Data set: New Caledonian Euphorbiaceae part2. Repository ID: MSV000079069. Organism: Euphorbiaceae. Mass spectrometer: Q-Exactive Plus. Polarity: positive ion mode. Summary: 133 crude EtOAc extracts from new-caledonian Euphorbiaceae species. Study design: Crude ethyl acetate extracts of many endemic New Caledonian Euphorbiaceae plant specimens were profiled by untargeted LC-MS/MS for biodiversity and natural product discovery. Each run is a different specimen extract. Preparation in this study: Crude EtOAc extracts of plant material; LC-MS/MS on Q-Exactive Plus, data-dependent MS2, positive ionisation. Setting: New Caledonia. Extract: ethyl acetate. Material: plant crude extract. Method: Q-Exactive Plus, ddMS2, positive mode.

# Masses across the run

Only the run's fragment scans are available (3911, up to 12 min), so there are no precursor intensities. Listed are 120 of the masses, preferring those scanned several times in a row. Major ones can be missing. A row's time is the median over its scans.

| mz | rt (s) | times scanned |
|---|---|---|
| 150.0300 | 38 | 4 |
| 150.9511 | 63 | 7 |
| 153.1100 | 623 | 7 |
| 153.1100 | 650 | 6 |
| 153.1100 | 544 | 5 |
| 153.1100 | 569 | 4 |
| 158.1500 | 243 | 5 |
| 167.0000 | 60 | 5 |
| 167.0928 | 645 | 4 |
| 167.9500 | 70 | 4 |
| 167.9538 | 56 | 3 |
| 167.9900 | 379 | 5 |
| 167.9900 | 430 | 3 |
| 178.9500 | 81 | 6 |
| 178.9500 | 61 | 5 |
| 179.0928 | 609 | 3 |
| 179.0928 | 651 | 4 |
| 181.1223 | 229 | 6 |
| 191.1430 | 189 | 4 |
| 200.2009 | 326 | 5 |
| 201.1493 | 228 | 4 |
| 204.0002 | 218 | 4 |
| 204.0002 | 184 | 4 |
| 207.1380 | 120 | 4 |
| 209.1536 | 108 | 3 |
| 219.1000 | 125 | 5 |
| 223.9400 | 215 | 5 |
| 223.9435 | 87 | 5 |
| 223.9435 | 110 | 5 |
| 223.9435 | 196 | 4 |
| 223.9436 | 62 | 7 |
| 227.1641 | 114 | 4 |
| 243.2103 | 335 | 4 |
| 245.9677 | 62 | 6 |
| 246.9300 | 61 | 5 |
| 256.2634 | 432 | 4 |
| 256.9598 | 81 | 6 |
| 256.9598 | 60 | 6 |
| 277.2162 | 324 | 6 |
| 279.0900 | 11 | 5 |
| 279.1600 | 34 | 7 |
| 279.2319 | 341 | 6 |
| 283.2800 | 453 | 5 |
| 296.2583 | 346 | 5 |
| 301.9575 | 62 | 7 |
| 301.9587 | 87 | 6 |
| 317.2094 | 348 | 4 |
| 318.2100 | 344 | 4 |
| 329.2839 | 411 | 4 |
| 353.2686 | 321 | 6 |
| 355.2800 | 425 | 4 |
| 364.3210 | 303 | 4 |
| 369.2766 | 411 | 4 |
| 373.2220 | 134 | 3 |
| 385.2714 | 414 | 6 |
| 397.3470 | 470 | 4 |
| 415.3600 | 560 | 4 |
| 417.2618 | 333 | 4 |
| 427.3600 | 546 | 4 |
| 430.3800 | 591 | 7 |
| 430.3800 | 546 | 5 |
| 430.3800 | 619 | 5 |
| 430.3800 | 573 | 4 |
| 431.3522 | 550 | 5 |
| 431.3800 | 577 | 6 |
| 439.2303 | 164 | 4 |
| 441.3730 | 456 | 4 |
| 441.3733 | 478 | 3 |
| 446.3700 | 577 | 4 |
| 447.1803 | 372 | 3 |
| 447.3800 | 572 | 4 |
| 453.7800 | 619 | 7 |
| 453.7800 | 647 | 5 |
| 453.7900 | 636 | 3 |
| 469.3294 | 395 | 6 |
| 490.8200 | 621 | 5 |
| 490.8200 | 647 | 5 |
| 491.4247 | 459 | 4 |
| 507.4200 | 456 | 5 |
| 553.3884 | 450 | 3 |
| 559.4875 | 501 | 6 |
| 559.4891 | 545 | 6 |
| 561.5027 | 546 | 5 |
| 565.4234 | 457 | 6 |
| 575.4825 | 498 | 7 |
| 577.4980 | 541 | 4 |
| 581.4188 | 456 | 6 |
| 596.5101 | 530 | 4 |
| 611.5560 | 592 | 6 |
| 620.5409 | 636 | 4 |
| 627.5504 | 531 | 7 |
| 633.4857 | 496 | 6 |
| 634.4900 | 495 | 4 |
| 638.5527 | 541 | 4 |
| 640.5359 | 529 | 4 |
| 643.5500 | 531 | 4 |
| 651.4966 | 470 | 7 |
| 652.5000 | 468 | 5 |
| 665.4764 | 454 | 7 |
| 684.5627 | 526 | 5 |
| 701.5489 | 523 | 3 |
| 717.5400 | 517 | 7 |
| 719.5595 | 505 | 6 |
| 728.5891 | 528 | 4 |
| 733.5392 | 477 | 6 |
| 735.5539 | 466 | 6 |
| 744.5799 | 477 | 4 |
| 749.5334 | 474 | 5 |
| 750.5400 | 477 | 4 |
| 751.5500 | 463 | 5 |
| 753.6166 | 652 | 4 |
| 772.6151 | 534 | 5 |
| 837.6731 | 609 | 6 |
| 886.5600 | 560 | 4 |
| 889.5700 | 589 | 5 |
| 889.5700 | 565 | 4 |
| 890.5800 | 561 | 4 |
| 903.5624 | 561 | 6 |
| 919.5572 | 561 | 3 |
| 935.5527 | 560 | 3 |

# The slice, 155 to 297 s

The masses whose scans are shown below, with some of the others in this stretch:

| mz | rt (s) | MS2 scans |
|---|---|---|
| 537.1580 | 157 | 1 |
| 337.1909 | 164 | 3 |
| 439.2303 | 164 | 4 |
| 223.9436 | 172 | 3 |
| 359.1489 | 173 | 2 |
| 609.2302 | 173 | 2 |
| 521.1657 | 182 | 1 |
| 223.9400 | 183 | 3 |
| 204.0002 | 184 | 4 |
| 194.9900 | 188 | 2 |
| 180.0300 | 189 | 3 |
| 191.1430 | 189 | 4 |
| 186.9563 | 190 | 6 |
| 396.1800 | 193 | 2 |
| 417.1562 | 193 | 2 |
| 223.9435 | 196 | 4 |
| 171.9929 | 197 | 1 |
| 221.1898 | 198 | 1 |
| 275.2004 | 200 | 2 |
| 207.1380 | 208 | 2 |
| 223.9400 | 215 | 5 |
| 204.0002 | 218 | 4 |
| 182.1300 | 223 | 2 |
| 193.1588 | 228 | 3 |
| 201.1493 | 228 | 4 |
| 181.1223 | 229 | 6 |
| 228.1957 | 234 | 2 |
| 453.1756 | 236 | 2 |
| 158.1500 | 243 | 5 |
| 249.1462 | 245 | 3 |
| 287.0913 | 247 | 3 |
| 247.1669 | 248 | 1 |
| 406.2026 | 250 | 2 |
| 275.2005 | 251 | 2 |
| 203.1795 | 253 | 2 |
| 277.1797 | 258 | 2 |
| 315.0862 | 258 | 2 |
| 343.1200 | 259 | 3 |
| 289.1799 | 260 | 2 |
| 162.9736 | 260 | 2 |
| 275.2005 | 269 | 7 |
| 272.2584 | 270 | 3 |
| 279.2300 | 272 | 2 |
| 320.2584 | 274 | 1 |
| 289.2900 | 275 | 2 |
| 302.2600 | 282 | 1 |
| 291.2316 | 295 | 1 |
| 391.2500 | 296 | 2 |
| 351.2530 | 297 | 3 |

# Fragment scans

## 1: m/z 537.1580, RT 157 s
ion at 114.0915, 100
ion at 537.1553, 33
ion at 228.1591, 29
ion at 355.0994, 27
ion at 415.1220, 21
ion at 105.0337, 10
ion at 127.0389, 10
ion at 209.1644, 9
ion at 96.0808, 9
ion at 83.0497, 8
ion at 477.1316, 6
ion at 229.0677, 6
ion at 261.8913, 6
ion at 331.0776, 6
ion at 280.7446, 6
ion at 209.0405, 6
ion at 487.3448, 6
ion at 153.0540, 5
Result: Low-mass fragments fit 127.0389 C6H7O3+, 114.0915 C6H12NO+, 96.0808 C6H10N+, 83.0497 C5H7O+.

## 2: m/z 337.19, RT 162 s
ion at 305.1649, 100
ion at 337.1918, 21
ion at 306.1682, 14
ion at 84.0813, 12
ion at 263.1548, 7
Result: [M+H-H2O]+, C21H26N2O3, C1Cc2c([nH]c3ccccc23)C(CO)(C(=O)OC)C2CCN1CC2=CC, Stemmadenine [level 2].
Fragment ions: 84.0813 = C5H10N+ tetrahydropyridinium (piperidine type); 263.1548 = C18H19N2+ (loss of C3H6O2); 305.1649 = C20H21N2O+ (loss of CH4O); 337.1918 = C21H25N2O2+ precursor

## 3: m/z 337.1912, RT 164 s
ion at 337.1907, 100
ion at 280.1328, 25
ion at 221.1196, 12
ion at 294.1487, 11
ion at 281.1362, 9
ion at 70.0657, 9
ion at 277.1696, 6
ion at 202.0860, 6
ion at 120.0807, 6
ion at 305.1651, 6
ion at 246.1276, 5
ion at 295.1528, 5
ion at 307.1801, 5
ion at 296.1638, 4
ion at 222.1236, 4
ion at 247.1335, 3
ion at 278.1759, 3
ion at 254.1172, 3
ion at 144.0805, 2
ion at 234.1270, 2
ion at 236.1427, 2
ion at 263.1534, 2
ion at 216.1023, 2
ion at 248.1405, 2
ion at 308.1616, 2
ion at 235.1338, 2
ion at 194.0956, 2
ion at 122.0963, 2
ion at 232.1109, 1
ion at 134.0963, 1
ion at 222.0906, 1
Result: Low-mass fragments fit 144.0805 C10H10N+, 134.0963 C9H12N+, 122.0963 C8H12N+, 120.0807 C8H10N+, 70.0657 C4H8N+. Often a marker: 120.0807 (phenylalanine immonium), 70.0657 (proline immonium); isomers are possible. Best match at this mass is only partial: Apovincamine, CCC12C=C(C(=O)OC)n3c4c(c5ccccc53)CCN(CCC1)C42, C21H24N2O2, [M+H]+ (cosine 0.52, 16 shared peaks).

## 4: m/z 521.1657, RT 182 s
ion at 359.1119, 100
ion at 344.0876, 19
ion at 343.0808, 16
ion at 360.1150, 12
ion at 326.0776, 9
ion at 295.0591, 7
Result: No annotation.

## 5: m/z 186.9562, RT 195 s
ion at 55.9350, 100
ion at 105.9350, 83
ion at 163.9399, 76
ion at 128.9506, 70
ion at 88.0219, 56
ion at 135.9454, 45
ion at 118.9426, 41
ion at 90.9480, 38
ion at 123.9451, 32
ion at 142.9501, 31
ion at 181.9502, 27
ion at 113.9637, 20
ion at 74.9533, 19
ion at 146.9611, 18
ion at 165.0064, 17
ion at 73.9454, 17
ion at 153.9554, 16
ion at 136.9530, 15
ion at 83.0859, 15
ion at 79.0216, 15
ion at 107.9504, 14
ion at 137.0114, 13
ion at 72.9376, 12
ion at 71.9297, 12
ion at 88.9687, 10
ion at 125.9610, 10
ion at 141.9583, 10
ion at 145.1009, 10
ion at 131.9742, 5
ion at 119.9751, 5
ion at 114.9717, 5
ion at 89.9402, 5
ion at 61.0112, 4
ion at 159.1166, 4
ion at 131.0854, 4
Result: Likely inorganic or metal-containing ion. (p = 0.80)

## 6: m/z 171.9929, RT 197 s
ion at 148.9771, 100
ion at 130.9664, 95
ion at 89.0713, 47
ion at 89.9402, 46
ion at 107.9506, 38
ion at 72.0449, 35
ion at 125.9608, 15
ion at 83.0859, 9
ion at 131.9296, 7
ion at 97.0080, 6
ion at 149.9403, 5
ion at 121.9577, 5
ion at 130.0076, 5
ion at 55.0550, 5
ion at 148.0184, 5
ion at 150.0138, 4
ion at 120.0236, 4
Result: Likely inorganic or metal-containing ion. (p = 0.80)

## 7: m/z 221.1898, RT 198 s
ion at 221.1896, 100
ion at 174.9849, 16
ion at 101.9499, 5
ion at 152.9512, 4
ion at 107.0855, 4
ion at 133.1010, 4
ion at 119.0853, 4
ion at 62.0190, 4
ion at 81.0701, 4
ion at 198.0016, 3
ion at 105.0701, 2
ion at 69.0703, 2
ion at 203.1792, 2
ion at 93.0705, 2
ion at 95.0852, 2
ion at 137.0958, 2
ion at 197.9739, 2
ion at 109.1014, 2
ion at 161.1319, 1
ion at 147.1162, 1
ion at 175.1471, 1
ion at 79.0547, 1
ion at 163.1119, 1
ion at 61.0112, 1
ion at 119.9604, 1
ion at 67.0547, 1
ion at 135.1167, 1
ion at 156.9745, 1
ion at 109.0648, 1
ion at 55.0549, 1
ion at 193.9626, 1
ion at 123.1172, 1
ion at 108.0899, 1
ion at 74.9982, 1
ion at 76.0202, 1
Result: Low-mass fragments fit 163.1119 C11H15O+, 137.0958 C9H13O+, 123.1172 C9H15+, 119.0853 C9H11+, 109.1014 C8H13+, 109.0648 C7H9O+, 107.0855 C8H11+, 105.0701 C8H9+, 95.0852 C7H11+, 93.0705 C7H9+, 81.0701 C6H9+, 79.0547 C6H7+, 69.0703 C5H9+, 67.0547 C5H7+.

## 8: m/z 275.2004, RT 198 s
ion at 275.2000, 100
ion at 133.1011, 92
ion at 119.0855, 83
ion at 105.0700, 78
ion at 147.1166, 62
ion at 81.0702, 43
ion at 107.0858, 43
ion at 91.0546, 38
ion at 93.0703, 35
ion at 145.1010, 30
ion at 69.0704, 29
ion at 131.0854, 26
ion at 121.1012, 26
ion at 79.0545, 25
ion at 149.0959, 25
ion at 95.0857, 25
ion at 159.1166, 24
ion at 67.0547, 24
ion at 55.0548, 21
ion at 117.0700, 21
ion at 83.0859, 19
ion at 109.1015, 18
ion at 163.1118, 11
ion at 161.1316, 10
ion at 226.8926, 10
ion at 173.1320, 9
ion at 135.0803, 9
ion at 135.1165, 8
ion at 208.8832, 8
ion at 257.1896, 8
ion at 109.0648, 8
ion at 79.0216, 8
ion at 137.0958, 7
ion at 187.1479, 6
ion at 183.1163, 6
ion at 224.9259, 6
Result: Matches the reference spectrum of FA 18:4;O: C18H28O3, ion [M+H-H2O]+. (fatty acid).
Fragment ions: 55.0548 = C4H7+; 67.0547 = C5H7+; 69.0704 = C5H9+; 79.0545 = C6H7+ (loss of C12H20O2); 81.0702 = C6H9+ (loss of C12H18O2); 83.0859 = C6H11+ (loss of C12H16O2); 91.0546 = C7H7+ (loss of C11H20O2); 93.0703 = C7H9+ (loss of C11H18O2); 95.0857 = C7H11+ (loss of C11H16O2); 105.0700 = C8H9+ (loss of C10H18O2); 107.0858 = C8H11+ (loss of C10H16O2); 109.0648 = C7H9O+ (loss of C11H18O); 109.1015 = C8H13+ (loss of C10H14O2); 117.0700 = C9H9+ (loss of C9H18O2); 119.0855 = C9H11+ (loss of C9H16O2); 131.0854 = C10H11+ (loss of C8H16O2); 135.0803 = C9H11O+ (loss of C9H16O); 137.0958 = C9H13O+ (loss of C9H14O); 145.1010 = C11H13+ (loss of C7H14O2); 147.1166 = C11H15+ (loss of C7H12O2); 149.0959 = C10H13O+ (loss of C8H14O); 159.1166 = C12H15+ (loss of C6H12O2); 163.1118 = C11H15O+ (loss of C7H12O); 173.1320 = C13H17+ (loss of C5H10O2); 257.1896 = C18H25O+ (loss of H2O); 275.2000 = C18H27O2+ precursor

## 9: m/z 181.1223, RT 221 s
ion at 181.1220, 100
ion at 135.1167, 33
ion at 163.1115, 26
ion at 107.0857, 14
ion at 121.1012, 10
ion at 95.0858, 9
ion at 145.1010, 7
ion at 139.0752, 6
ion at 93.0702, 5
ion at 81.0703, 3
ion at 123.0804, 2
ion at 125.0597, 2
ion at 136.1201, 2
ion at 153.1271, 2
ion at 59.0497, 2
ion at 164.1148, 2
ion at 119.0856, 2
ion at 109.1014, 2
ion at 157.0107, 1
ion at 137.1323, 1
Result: [M+H]+, C11H16O2, CC1(C)CCCC2(C)OC(=O)C=C12, Dihydroactinidiolide [level 2] Stereochemistry is not determined. (Benzofurans).
Fragment ions: 59.0497 = C3H7O+ (loss of C8H10O); 81.0703 = C6H9+ (loss of C5H8O2); 93.0702 = C7H9+ (loss of C4H8O2); 95.0858 = C7H11+ (loss of C4H6O2); 107.0857 = C8H11+ (loss of C3H6O2); 109.1014 = C8H13+ (loss of C3H4O2); 119.0856 = C9H11+ (loss of C2H6O2); 123.0804 = C8H11O+ (loss of C3H6O); 125.0597 = C7H9O2+ (loss of C4H8); 137.1323 = C10H17+ (loss of CO2); 139.0752 = C8H11O2+ (loss of C3H6); 145.1010 = C11H13+ (loss of 2 H2O); 153.1271 = C10H17O+ (loss of CO); 163.1115 = C11H15O+ (loss of H2O); 181.1220 = C11H17O2+ precursor

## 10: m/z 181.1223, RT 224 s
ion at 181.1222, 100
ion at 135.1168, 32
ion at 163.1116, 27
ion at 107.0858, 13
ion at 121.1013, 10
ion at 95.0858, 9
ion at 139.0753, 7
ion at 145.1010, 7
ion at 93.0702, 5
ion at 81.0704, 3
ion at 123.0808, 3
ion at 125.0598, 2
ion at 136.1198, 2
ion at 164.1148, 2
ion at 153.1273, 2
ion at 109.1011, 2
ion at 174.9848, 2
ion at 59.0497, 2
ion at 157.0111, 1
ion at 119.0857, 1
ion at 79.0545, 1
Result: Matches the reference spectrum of Dihydroactinidiolide. Formula C11H16O2, ion [M+H]+, structure CC1(C)CCCC2(C)OC(=O)C=C12. Regioisomers cannot be ruled out by MS2. Belongs to Organoheterocyclic compounds / Benzofurans.
Fragment ions: 59.0497 = C3H7O+ (loss of C8H10O); 81.0704 = C6H9+ (loss of C5H8O2); 93.0702 = C7H9+ (loss of C4H8O2); 95.0858 = C7H11+ (loss of C4H6O2); 107.0858 = C8H11+ (loss of C3H6O2); 109.1011 = C8H13+ (loss of C3H4O2); 119.0857 = C9H11+ (loss of C2H6O2); 123.0808 = C8H11O+ (loss of C3H6O); 125.0598 = C7H9O2+ (loss of C4H8); 139.0753 = C8H11O2+ (loss of C3H6); 145.1010 = C11H13+ (loss of 2 H2O); 153.1273 = C10H17O+ (loss of CO); 163.1116 = C11H15O+ (loss of H2O); 181.1222 = C11H17O2+ precursor

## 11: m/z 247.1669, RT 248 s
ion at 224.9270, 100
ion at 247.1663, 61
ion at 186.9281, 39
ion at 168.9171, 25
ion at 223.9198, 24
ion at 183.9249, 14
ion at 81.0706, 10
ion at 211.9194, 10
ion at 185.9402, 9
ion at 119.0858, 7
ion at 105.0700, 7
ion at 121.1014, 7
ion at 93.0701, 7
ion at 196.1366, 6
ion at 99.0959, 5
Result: Low-mass fragments fit 93.0701 C7H9+.

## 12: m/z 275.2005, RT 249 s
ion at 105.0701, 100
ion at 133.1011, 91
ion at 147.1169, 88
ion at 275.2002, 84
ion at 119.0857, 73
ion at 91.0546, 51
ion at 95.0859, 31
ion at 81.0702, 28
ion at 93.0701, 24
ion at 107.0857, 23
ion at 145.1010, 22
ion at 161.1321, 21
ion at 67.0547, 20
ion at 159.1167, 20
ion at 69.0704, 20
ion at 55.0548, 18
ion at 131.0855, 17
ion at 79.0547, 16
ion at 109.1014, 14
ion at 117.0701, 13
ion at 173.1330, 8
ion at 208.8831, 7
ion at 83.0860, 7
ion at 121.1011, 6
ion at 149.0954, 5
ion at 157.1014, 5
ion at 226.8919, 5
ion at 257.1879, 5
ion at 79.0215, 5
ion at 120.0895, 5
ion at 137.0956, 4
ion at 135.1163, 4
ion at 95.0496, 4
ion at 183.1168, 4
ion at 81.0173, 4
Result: C18H28O3, seen as [M+H-H2O]+: FA 18:4;O.
Fragment ions: 55.0548 = C4H7+; 67.0547 = C5H7+; 69.0704 = C5H9+; 79.0547 = C6H7+ (loss of C12H20O2); 81.0702 = C6H9+ (loss of C12H18O2); 83.0860 = C6H11+ (loss of C12H16O2); 91.0546 = C7H7+ (loss of C11H20O2); 93.0701 = C7H9+ (loss of C11H18O2); 95.0496 = C6H7O+ (loss of C12H20O); 95.0859 = C7H11+ (loss of C11H16O2); 105.0701 = C8H9+ (loss of C10H18O2); 107.0857 = C8H11+ (loss of C10H16O2); 109.1014 = C8H13+ (loss of C10H14O2); 117.0701 = C9H9+ (loss of C9H18O2); 119.0857 = C9H11+ (loss of C9H16O2); 131.0855 = C10H11+ (loss of C8H16O2); 137.0956 = C9H13O+ (loss of C9H14O); 145.1010 = C11H13+ (loss of C7H14O2); 147.1169 = C11H15+ (loss of C7H12O2); 149.0954 = C10H13O+ (loss of C8H14O); 157.1014 = C12H13+ (loss of C6H14O2); 159.1167 = C12H15+ (loss of C6H12O2); 161.1321 = C12H17+ (loss of C6H10O2); 173.1330 = C13H17+ (loss of C5H10O2); 275.2002 = C18H27O2+ precursor

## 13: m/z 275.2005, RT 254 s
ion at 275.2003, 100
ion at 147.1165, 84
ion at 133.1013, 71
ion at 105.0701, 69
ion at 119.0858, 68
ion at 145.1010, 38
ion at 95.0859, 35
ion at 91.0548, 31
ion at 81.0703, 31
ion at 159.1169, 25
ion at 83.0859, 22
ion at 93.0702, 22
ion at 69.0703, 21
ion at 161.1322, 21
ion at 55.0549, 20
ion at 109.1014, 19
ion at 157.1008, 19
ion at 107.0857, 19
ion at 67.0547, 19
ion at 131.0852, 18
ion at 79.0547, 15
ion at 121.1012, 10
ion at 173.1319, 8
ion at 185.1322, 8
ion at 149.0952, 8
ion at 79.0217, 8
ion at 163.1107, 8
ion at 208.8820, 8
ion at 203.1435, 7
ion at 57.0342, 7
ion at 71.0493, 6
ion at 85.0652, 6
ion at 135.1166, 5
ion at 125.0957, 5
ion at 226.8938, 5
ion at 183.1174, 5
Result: Lipid FA 18:4;O (C18H28O3, [M+H-H2O]+), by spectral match. Only the carbons, unsaturation and extra oxygens of the chain are known.
Fragment ions: 55.0549 = C4H7+; 57.0342 = C3H5O+; 67.0547 = C5H7+; 69.0703 = C5H9+; 79.0547 = C6H7+ (loss of C12H20O2); 81.0703 = C6H9+ (loss of C12H18O2); 83.0859 = C6H11+ (loss of C12H16O2); 91.0548 = C7H7+ (loss of C11H20O2); 93.0702 = C7H9+ (loss of C11H18O2); 95.0859 = C7H11+ (loss of C11H16O2); 105.0701 = C8H9+ (loss of C10H18O2); 107.0857 = C8H11+ (loss of C10H16O2); 109.1014 = C8H13+ (loss of C10H14O2); 119.0858 = C9H11+ (loss of C9H16O2); 125.0957 = C8H13O+ (loss of C10H14O); 131.0852 = C10H11+ (loss of C8H16O2); 145.1010 = C11H13+ (loss of C7H14O2); 147.1165 = C11H15+ (loss of C7H12O2); 157.1008 = C12H13+ (loss of C6H14O2); 159.1169 = C12H15+ (loss of C6H12O2); 161.1322 = C12H17+ (loss of C6H10O2); 173.1319 = C13H17+ (loss of C5H10O2); 185.1322 = C14H17+ (loss of C4H10O2); 275.2003 = C18H27O2+ precursor

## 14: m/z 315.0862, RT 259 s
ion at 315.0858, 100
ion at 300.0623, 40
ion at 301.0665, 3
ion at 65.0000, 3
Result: No confident match or formula.

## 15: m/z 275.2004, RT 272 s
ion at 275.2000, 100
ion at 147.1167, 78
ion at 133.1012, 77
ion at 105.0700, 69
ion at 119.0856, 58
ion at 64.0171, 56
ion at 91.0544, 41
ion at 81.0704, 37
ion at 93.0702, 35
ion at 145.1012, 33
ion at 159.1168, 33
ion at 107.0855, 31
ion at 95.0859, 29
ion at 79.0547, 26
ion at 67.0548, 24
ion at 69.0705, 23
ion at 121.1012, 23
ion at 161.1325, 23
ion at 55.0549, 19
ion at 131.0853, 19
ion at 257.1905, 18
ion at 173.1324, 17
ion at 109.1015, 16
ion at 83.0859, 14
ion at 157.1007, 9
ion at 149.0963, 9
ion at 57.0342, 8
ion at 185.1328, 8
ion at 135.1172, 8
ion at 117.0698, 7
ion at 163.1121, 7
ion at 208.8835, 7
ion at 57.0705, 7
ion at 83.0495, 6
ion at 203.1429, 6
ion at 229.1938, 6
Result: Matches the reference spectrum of FA 18:4;O: C18H28O3, ion [M+H-H2O]+.
Fragment ions: 55.0549 = C4H7+; 57.0342 = C3H5O+; 67.0548 = C5H7+; 69.0705 = C5H9+; 79.0547 = C6H7+ (loss of C12H20O2); 81.0704 = C6H9+ (loss of C12H18O2); 83.0859 = C6H11+ (loss of C12H16O2); 91.0544 = C7H7+ (loss of C11H20O2); 93.0702 = C7H9+ (loss of C11H18O2); 95.0859 = C7H11+ (loss of C11H16O2); 105.0700 = C8H9+ (loss of C10H18O2); 107.0855 = C8H11+ (loss of C10H16O2); 109.1015 = C8H13+ (loss of C10H14O2); 117.0698 = C9H9+ (loss of C9H18O2); 119.0856 = C9H11+ (loss of C9H16O2); 131.0853 = C10H11+ (loss of C8H16O2); 145.1012 = C11H13+ (loss of C7H14O2); 147.1167 = C11H15+ (loss of C7H12O2); 149.0963 = C10H13O+ (loss of C8H14O); 157.1007 = C12H13+ (loss of C6H14O2); 159.1168 = C12H15+ (loss of C6H12O2); 161.1325 = C12H17+ (loss of C6H10O2); 163.1121 = C11H15O+ (loss of C7H12O); 173.1324 = C13H17+ (loss of C5H10O2); 185.1328 = C14H17+ (loss of C4H10O2); 257.1905 = C18H25O+ (loss of H2O); 275.2000 = C18H27O2+ precursor

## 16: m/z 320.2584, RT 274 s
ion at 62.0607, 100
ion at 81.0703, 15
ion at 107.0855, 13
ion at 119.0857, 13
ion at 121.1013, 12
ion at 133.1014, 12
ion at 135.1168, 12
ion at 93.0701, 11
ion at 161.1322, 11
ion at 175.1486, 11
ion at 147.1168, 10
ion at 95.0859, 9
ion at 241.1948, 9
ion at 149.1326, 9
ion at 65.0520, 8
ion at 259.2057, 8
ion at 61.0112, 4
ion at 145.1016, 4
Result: [M+H]+ of NAE 18:4, C20H33NO2 (rule-based lipid annotation). Double-bond position and branching are not determined.
Fragment ions: 62.0607 = C2H8NO+; 81.0703 = C6H9+; 93.0701 = C7H9+; 95.0859 = C7H11+; 107.0855 = C8H11+; 119.0857 = C9H11+; 145.1016 = C11H13+ (loss of C9H21NO2); 147.1168 = C11H15+ (loss of C9H19NO2); 149.1326 = C11H17+ (loss of C9H17NO2); 161.1322 = C12H17+ (loss of C8H17NO2); 175.1486 = C13H19+ (loss of C7H15NO2); 241.1948 = C18H25+; 259.2057 = C18H27O+ (loss of C2H7NO)

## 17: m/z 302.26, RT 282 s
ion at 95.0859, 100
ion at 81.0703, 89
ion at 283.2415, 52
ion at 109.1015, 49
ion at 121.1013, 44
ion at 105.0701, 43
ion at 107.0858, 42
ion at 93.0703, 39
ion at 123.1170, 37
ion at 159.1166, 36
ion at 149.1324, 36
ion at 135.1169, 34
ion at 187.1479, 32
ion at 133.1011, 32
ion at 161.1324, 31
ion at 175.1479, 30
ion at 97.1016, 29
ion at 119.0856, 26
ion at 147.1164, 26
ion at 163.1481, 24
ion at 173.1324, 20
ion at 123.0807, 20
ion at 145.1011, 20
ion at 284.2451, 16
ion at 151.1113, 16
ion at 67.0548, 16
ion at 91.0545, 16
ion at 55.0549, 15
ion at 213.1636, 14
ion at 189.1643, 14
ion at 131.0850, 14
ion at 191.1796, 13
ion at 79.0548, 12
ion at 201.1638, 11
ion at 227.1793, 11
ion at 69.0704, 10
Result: Low-mass fragments fit 173.1324 C13H17+, 163.1481 C12H19+, 161.1324 C12H17+, 159.1166 C12H15+, 149.1324 C11H17+, 145.1011 C11H13+, 123.1170 C9H15+, 119.0856 C9H11+, 109.1015 C8H13+, 107.0858 C8H11+, 105.0701 C8H9+, 97.1016 C7H13+, 95.0859 C7H11+, 93.0703 C7H9+, 91.0545 C7H7+, 81.0703 C6H9+, 79.0548 C6H7+, 69.0704 C5H9+, 67.0548 C5H7+. Often a marker: 91.0545 (benzyl or tropylium); isomers are possible.

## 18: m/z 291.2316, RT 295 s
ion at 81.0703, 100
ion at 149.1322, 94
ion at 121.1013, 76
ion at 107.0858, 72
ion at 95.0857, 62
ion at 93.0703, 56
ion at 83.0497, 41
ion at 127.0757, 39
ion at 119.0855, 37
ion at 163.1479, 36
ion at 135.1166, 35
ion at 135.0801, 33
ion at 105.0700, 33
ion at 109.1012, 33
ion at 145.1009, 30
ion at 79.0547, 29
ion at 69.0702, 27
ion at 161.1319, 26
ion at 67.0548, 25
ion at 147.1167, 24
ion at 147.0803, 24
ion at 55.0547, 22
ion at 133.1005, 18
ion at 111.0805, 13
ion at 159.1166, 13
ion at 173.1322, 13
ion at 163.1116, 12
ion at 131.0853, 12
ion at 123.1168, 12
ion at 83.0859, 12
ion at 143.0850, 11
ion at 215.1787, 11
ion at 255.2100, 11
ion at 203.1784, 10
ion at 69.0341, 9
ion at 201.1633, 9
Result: Level 3: C19H30O2 | [M+H]+ | Androsterone or isomer | CC12CCC3C(CCC4CC(O)CCC43C)C1CCC2=O Alternative with the same formula: Dihydrotestosterone (CC12CCC3C(CCC4CC(=O)CCC43C)C1CCC2O). Class: Steroids and steroid derivatives.
Fragment ions: 55.0547 = C4H7+; 67.0548 = C5H7+; 69.0702 = C5H9+; 79.0547 = C6H7+; 81.0703 = C6H9+; 83.0859 = C6H11+; 93.0703 = C7H9+ (loss of C12H22O2); 95.0857 = C7H11+ (loss of C12H20O2); 105.0700 = C8H9+ (loss of C11H22O2); 107.0858 = C8H11+ (loss of C11H20O2); 109.1012 = C8H13+ (loss of C11H18O2); 119.0855 = C9H11+ (loss of C10H20O2); 123.1168 = C9H15+ (loss of C10H16O2); 131.0853 = C10H11+ (loss of C9H20O2); 143.0850 = C11H11+; 145.1009 = C11H13+ (loss of C8H18O2); 147.1167 = C11H15+ (loss of C8H16O2); 149.1322 = C11H17+ (loss of C8H14O2); 159.1166 = C12H15+ (loss of C7H16O2); 161.1319 = C12H17+ (loss of C7H14O2); 173.1322 = C13H17+ (loss of C6H14O2); 201.1633 = C15H21+ (loss of C4H10O2)

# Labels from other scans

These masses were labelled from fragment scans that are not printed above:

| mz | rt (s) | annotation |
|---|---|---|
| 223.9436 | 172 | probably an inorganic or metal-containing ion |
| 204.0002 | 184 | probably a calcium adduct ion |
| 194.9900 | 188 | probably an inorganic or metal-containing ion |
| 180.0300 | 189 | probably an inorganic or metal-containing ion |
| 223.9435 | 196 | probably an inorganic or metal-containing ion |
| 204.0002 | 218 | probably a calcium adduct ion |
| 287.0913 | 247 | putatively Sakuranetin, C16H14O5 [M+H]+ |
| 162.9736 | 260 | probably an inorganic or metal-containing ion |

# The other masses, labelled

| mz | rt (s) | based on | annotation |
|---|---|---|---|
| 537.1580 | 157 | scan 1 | unknown |
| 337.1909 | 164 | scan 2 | putatively Stemmadenine, C21H26N2O3 [M+H-H2O]+ |
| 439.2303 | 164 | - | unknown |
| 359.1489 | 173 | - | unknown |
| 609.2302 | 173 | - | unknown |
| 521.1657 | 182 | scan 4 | unknown |
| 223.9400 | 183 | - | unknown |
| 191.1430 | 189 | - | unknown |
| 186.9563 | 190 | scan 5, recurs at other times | probably an inorganic or metal-containing ion (perhaps background, or a peak's tail) |
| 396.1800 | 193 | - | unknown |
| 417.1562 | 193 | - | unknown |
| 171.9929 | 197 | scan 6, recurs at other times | probably an inorganic or metal-containing ion (perhaps background, or a peak's tail) |
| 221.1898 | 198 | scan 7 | unknown |
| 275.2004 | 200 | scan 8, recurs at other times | putatively FA 18:4;O, C18H28O3 [M+H-H2O]+ (perhaps background, or a peak's tail) |
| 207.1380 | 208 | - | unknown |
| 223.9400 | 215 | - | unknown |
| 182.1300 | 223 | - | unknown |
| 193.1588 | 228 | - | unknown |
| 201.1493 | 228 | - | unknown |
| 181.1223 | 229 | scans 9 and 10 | putatively Dihydroactinidiolide, C11H16O2 [M+H]+ |
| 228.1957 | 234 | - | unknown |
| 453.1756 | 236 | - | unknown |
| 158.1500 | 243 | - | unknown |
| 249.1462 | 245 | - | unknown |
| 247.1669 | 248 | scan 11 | unknown |
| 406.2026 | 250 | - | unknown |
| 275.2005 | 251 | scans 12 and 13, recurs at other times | putatively FA 18:4;O, C18H28O3 [M+H-H2O]+ (perhaps background, or a peak's tail) |
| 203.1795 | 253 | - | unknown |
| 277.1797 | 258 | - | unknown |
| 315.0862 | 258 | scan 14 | unknown |
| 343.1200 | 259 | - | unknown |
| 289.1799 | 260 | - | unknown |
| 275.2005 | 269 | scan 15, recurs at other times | putatively FA 18:4;O, C18H28O3 [M+H-H2O]+ (perhaps background, or a peak's tail) |
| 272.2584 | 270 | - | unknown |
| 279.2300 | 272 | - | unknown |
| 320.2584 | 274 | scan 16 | NAE 18:4, C20H33NO2 [M+H]+ |
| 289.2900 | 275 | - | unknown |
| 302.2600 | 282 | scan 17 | unknown |
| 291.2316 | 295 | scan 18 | tentatively Androsterone or an isomer, C19H30O2 [M+H]+ |
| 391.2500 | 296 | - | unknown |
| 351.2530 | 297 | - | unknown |